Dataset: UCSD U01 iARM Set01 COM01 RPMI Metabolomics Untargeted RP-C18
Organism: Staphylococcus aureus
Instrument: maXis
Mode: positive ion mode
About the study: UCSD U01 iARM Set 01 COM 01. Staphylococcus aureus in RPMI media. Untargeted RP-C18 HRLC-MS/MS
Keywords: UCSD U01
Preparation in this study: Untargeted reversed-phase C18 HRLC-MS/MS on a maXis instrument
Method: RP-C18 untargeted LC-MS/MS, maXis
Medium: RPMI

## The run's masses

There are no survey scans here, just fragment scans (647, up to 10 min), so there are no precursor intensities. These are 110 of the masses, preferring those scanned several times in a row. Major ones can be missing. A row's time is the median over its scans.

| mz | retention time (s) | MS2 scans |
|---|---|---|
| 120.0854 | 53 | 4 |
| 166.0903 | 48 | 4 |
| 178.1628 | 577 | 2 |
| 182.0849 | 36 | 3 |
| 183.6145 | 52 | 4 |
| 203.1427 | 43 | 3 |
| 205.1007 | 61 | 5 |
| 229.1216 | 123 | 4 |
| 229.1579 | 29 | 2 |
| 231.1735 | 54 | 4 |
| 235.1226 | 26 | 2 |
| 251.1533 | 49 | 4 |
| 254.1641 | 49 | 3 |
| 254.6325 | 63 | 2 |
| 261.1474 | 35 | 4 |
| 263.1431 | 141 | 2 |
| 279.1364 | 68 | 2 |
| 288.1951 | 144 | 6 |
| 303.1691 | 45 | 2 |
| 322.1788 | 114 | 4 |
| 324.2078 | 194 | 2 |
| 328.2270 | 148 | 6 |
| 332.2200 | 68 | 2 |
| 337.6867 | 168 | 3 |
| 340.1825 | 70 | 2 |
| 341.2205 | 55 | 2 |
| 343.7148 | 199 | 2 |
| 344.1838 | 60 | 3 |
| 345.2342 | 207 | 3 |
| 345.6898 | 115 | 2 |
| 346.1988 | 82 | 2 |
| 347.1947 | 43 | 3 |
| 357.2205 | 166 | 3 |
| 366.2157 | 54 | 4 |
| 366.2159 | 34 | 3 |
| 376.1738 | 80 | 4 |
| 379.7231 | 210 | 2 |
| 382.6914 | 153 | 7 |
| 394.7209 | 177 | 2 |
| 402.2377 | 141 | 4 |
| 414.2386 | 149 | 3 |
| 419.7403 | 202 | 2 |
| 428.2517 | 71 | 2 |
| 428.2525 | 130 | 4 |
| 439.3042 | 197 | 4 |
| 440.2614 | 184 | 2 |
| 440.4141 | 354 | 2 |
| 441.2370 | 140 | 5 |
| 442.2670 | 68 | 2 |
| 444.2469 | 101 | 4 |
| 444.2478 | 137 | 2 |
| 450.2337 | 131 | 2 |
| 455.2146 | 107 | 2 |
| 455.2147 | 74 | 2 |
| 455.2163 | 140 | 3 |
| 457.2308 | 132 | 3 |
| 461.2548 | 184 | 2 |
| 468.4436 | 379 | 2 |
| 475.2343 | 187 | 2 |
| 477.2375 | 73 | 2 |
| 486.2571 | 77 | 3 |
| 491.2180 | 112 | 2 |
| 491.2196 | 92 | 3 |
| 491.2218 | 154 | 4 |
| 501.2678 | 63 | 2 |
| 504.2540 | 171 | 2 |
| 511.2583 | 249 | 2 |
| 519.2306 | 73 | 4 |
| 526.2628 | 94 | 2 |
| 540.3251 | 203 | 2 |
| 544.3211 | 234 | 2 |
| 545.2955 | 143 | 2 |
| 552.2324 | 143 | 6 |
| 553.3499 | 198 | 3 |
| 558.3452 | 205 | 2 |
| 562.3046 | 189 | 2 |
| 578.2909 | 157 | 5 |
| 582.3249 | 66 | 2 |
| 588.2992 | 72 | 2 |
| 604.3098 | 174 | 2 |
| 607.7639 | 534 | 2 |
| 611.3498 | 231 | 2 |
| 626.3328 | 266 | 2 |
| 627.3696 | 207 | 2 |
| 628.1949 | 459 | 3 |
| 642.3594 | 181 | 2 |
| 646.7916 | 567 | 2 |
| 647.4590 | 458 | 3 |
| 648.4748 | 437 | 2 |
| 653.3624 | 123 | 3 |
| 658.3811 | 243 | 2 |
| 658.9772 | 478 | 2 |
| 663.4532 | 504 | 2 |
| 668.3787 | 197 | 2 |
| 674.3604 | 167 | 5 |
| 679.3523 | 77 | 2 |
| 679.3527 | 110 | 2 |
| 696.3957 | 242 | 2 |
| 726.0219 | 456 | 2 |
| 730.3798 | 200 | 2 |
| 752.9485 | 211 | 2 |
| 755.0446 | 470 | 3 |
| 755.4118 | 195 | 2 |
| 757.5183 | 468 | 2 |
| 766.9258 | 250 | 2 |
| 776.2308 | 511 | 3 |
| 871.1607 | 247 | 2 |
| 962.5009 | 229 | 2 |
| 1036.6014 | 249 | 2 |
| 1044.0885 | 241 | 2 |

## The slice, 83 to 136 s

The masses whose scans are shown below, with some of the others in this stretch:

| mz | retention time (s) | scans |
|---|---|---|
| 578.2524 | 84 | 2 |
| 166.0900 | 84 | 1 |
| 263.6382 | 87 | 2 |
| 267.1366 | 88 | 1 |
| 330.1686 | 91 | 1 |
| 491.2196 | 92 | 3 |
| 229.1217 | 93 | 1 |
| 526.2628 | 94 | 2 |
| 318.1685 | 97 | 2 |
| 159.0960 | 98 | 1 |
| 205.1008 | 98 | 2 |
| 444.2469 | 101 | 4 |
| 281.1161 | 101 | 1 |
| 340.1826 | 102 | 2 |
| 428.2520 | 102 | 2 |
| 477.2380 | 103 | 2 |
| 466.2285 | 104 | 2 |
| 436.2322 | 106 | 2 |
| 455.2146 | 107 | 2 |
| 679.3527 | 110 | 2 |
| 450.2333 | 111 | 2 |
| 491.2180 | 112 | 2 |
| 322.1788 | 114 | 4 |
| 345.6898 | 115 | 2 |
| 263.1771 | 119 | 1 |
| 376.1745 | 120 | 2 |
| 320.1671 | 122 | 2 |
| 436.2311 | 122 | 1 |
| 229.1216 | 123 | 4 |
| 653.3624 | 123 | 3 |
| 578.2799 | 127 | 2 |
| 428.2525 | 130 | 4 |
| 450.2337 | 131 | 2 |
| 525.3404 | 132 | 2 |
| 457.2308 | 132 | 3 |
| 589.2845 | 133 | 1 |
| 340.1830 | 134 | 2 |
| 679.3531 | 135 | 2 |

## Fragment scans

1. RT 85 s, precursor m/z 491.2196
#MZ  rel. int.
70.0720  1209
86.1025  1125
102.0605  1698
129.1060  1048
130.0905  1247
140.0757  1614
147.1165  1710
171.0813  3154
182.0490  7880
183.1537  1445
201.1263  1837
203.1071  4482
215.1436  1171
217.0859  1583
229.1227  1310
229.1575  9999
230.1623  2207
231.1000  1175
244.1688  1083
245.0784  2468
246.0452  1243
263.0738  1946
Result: C20H35N4O8S+; most likely C20H34N4O8S as [M+H]+. No structure assigned. This scan alone may not settle the call. Confidence 0.79.

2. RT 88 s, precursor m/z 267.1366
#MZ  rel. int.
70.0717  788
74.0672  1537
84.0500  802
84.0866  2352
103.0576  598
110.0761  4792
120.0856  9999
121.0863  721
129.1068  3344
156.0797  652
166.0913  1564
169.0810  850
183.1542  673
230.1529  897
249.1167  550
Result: Ion formula probably C18H19O2+. The call may need more than this one scan. Some main peaks are unassigned, so the spectrum may be mixed.

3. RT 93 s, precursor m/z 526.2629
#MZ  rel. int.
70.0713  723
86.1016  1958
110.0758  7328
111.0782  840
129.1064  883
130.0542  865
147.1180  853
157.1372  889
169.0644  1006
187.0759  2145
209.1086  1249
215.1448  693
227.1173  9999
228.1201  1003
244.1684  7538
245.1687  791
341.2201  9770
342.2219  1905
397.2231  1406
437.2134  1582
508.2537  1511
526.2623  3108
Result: Assigned ions: 508.2537 C22H34N7O7+, 437.2134 C19H29N6O6+, 227.1173 C14H15N2O+, 187.0759 C12H11O2+. Tentatively CC(C)CC(NC(=O)CNC(=O)C(N)CCC(=O)O)C(=O)NC(Cc1cnc[nH]1)C(=O)NC(C)C(=O)O or a related isomer (C22H35N7O8, [M+H]+). Confidence 0.52.
Candidates for C22H35N7O8 [M+H]+, with the chance of each: 0.24 CC(C)CC(NC(=O)CNC(=O)C(N)CCC(=O)O)C(=O)NC(Cc1cnc[nH]1)C(=O)NC(C)C(=O)O | 0.03 CCC(C)C(NC(=O)CNC(=O)C(N)CCC(=O)O)C(=O)NC(Cc1cnc[nH]1)C(=O)NC(C)C(=O)O (in silico) | 0.73 not listed

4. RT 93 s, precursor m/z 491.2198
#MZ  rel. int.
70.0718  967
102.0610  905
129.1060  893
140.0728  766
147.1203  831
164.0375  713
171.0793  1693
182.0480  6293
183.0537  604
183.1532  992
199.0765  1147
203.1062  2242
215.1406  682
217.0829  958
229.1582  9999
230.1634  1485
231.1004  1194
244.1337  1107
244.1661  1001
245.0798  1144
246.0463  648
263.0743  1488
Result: C20H35N4O8S+; most likely C20H34N4O8S as [M+H]+. No structure assigned. Confidence 0.89. Likely class: Polypeptides. This scan alone may not settle the call.

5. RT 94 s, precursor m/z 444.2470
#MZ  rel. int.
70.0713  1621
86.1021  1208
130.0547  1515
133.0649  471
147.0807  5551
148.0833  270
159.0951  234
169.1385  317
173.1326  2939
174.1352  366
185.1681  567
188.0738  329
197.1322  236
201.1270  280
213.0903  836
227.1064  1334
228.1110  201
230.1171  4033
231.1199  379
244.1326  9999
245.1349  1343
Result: C19H34N5O7+; most likely C19H33N5O7 as [M+H]+. No structure assigned. This scan alone may not settle the call. Confidence 0.86.
Candidates for C19H33N5O7 [M+H]+, with the chance of each: 0.10 CCC(C)C(NC(=O)C(N)CO)C(=O)N1CCCC1C(=O)NC(CCC(N)=O)C(=O)O (in silico) | 0.05 CC(C)CC(NC(=O)C(N)CO)C(=O)N1CCCC1C(=O)NC(CCC(N)=O)C(=O)O (in silico) | 0.85 not listed

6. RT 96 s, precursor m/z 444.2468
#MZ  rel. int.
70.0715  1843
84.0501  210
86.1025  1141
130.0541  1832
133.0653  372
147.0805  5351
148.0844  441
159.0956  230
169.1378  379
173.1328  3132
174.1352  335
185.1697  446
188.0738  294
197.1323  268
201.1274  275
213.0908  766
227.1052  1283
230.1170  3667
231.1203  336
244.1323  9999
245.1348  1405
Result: C19H34N5O7+; most likely C19H33N5O7 as [M+H]+. No structure assigned. This scan alone may not settle the call. Confidence 0.83.
Candidates for C19H33N5O7 [M+H]+, with the chance of each: 0.10 CCC(C)C(NC(=O)C(N)CO)C(=O)N1CCCC1C(=O)NC(CCC(N)=O)C(=O)O (in silico) | 0.05 CC(C)CC(NC(=O)C(N)CO)C(=O)N1CCCC1C(=O)NC(CCC(N)=O)C(=O)O (in silico) | 0.85 not listed

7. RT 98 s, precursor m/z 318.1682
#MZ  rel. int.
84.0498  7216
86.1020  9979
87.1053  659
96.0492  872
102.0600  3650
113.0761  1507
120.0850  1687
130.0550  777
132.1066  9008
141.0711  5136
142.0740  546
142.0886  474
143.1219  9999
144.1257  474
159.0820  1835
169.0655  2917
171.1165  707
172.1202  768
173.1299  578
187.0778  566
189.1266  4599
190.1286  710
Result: Ion formula probably C13H24N3O6+. The call may need more than this one scan. Some main peaks are unassigned, so the spectrum may be mixed.

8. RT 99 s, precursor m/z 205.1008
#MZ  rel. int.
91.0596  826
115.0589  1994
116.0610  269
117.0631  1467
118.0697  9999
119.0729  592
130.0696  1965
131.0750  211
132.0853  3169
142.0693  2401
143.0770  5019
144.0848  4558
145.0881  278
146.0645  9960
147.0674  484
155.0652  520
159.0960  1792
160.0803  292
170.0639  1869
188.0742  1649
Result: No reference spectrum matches. Formula candidates: C8H17N2O2S+, score 0.89. Top candidate: [M+H]+ of C8H16N2O2S. Assuming C8H17N2O2S+: assigned ions: 146.0645 C6H12NOS+, 118.0697 C5H12NS+. Mass differences fit NH3 to 188.0742, H2O + NH3 to 170.0639, CH2O2 to 159.0960, C2H5NO2 to 130.0696.

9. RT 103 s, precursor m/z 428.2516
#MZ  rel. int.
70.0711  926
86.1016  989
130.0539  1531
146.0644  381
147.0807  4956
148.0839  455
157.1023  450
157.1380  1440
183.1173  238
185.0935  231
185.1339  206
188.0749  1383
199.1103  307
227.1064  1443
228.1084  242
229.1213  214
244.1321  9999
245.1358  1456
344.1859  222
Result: Fragments: 227.1064 C15H15O2+, 147.0807 C10H11O+. Ion formula probably C19H34N5O6+. Confidence 0.62.
Candidates for C19H33N5O6 [M+H]+, with the chance of each: 0.09 CCC(C)C(NC(=O)C(C)N)C(=O)N1CCCC1C(=O)NC(CCC(N)=O)C(=O)O (in silico) | 0.04 CC(C)CC(NC(=O)C(C)N)C(=O)N1CCCC1C(=O)NC(CCC(N)=O)C(=O)O (in silico) | 0.87 not listed

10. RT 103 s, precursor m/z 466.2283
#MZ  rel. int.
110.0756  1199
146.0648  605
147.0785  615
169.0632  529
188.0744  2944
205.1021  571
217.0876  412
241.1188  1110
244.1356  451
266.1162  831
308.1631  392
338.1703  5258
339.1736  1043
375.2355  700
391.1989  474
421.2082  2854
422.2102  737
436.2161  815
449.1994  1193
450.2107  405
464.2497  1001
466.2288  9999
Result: Elutes with scan 5, and the two masses fit one molecule, C19H33N5O7, as [M+H]+ there and [M+Na]+ here. The ion is then C19H33N5NaO7+.

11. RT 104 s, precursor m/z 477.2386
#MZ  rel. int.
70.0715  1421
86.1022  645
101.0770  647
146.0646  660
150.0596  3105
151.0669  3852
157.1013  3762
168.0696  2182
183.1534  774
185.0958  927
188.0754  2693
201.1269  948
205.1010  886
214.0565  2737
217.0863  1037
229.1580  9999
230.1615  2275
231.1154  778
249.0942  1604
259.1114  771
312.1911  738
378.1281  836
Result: C20H37N4O7S+; most likely C20H36N4O7S as [M+H]+. No structure assigned. This scan alone may not settle the call. Confidence 0.86.
Candidates for C20H36N4O7S [M+H]+, with the chance of each: 0.07 CCC(C)C(NC(=O)C1CCCN1C(=O)C(CCS(C)=O)NC(=O)C(N)C(C)O)C(=O)O (in silico) | 0.03 CC(C)CC(NC(=O)C1CCCN1C(=O)C(CCS(C)=O)NC(=O)C(N)C(C)O)C(=O)O (in silico) | 0.90 not listed

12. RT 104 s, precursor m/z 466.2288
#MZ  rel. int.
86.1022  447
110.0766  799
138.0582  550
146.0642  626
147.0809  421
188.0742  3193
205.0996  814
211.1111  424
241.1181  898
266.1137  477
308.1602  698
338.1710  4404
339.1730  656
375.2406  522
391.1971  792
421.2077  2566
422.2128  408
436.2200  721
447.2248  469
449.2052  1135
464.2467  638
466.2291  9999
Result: Elutes with scan 5, and the two masses fit one molecule, C19H33N5O7, as [M+H]+ there and [M+Na]+ here. So this ion is probably C19H33N5NaO7+.

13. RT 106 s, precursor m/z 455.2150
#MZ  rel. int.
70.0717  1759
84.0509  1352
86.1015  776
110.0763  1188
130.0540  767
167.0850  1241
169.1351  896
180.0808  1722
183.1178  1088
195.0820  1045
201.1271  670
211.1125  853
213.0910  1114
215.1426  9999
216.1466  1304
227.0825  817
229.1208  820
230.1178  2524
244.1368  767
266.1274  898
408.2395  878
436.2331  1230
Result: Ion formula probably C20H31N4O8+. The call may need more than this one scan. Confidence 0.59.

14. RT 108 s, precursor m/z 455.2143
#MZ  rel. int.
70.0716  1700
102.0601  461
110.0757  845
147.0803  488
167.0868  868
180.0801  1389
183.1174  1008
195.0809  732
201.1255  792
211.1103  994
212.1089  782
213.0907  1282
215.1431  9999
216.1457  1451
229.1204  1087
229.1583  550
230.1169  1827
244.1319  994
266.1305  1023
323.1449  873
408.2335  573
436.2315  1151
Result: Ion formula probably C20H31N4O8+. The call may need more than this one scan. Confidence 0.66.
Candidates for C20H30N4O8 [M+H]+, with the chance of each: 0.10 CC(C)C(NC(=O)C1CCCN1C(=O)C(CCC(=O)O)NC(=O)C1CCC(=O)N1)C(=O)O (in silico) | 0.90 not listed

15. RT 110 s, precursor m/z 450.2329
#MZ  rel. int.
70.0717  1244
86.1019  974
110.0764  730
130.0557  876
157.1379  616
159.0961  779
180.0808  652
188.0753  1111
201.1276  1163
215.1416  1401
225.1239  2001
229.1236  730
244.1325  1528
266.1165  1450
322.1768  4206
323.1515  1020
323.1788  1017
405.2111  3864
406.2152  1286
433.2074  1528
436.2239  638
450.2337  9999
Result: C19H33N5NaO6+; most likely C19H33N5O6 as [M+Na]+. No structure assigned. Confidence 0.80.

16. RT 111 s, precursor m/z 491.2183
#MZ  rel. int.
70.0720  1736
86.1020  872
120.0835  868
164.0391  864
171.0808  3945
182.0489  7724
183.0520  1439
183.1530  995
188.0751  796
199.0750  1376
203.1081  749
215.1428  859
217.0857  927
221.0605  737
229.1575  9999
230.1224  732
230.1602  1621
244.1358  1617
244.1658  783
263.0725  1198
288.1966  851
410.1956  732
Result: C20H35N4O8S+; most likely C20H34N4O8S as [M+H]+. No structure assigned. This scan alone may not settle the call. Confidence 0.85.

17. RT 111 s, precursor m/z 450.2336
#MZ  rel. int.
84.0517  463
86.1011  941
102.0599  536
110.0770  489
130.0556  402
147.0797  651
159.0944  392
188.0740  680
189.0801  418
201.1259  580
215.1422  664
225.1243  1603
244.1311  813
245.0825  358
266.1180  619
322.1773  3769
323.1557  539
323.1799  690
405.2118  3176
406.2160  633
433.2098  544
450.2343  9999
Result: C19H33N5NaO6+; most likely C19H33N5O6 as [M+Na]+. No structure assigned. Confidence 0.81.

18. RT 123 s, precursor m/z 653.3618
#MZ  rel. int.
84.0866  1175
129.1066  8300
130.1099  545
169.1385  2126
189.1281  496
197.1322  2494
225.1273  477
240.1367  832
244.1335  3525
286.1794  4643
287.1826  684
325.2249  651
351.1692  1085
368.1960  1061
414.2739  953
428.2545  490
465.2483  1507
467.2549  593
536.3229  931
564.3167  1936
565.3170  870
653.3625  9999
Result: C29H49N8O9+; most likely C29H48N8O9 as [M+H]+. No structure assigned. Confidence 0.95.
Candidates for C29H48N8O9 [M+H]+, with the chance of each: 0.14 CC(NC(=O)C(NC(=O)C1CCCN1C(=O)C(CCCCN)NC(=O)C(CCC(N)=O)NC(=O)C1CCC(=O)N1)C(C)C)C(=O)O (in silico) | 0.86 not listed

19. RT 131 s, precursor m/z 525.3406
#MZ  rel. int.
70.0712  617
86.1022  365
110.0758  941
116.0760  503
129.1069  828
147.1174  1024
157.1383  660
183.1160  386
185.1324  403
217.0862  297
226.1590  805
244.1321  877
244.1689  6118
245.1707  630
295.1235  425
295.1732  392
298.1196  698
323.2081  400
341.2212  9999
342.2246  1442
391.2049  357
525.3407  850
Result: Ion formula probably C25H45N6O6+. Confidence 0.51.

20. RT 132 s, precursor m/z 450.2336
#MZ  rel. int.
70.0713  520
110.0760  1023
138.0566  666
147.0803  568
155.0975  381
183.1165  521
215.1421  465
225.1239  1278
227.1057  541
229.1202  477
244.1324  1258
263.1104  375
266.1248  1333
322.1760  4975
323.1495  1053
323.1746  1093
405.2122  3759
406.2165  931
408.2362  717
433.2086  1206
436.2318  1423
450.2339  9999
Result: C19H33N5NaO6+; most likely C19H33N5O6 as [M+Na]+. No structure assigned. Confidence 0.80.

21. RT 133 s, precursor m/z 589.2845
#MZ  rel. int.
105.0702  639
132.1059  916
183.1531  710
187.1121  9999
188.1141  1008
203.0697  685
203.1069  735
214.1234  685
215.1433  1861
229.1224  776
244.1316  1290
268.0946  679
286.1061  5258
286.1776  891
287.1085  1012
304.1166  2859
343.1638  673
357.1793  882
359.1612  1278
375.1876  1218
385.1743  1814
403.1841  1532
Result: Ion formula probably C24H41N6O11+. This scan alone may not settle the call. Confidence 0.73.

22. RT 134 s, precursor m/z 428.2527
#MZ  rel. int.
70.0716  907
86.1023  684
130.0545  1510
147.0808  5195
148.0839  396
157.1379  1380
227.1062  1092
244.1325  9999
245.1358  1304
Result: Comes out with scan 20, and together they fit one molecule, C19H33N5O6, as [M+Na]+ there and [M+H]+ here. So this ion is probably C19H34N5O6+.
Candidates for C19H33N5O6 [M+H]+, with the chance of each: 0.09 CCC(C)C(NC(=O)C(C)N)C(=O)N1CCCC1C(=O)NC(CCC(N)=O)C(=O)O (in silico) | 0.04 CC(C)CC(NC(=O)C(C)N)C(=O)N1CCCC1C(=O)NC(CCC(N)=O)C(=O)O (in silico) | 0.87 not listed

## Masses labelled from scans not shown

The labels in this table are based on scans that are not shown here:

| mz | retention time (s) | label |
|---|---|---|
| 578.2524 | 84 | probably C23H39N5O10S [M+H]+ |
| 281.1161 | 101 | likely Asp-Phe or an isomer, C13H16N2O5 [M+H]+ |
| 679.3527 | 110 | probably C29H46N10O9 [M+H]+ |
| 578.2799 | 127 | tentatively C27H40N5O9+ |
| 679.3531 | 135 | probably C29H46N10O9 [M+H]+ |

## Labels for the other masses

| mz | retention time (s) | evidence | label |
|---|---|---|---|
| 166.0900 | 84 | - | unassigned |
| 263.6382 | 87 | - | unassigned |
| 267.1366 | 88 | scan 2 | tentatively C18H19O2+ (the spectrum may be mixed) |
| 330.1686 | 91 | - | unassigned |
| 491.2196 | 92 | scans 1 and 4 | probably C20H34N4O8S [M+H]+ |
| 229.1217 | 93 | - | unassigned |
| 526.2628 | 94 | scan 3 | tentatively CC(C)CC(NC(=O)CNC(=O)C(N)CCC(=O)O)C(=O)NC(Cc1cnc[nH]1)C(=O)NC(C)C(=O)O or an isomer, C22H35N7O8 [M+H]+ |
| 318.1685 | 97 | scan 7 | tentatively C13H24N3O6+ (the spectrum may be mixed) |
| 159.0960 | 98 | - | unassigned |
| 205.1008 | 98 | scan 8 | unassigned |
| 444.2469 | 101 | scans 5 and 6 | probably C19H33N5O7 [M+H]+ |
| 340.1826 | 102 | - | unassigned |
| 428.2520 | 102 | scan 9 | tentatively C19H34N5O6+ |
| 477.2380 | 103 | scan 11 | probably C20H36N4O7S [M+H]+ |
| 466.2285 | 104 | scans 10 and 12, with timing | probably [M+Na]+ of the molecule that gives 444.2469 (C19H33N5O7) |
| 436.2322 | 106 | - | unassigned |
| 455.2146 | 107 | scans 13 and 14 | tentatively C20H31N4O8+ |
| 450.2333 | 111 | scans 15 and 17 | probably C19H33N5O6 [M+Na]+ |
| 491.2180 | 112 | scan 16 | probably C20H34N4O8S [M+H]+ |
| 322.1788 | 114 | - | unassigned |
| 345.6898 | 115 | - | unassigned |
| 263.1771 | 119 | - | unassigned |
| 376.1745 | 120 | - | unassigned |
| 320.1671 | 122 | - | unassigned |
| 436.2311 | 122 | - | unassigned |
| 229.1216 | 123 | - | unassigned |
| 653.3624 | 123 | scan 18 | probably C29H48N8O9 [M+H]+ |
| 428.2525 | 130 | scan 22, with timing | probably [M+H]+ of the molecule that gives 450.2337 (C19H33N5O6) |
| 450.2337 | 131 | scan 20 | probably C19H33N5O6 [M+Na]+ |
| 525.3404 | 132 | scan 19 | tentatively C25H45N6O6+ |
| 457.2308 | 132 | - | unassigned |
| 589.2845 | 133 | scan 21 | tentatively C24H41N6O11+ |
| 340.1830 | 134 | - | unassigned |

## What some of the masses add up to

- At 101 s, 2 masses probably come from one molecule, C19H33N5O7: 444.2469 [M+H]+ and 466.2285 [M+Na]+.
- At 131 s, 2 masses probably come from one molecule, C19H33N5O6: 450.2337 [M+Na]+ and 428.2525 [M+H]+.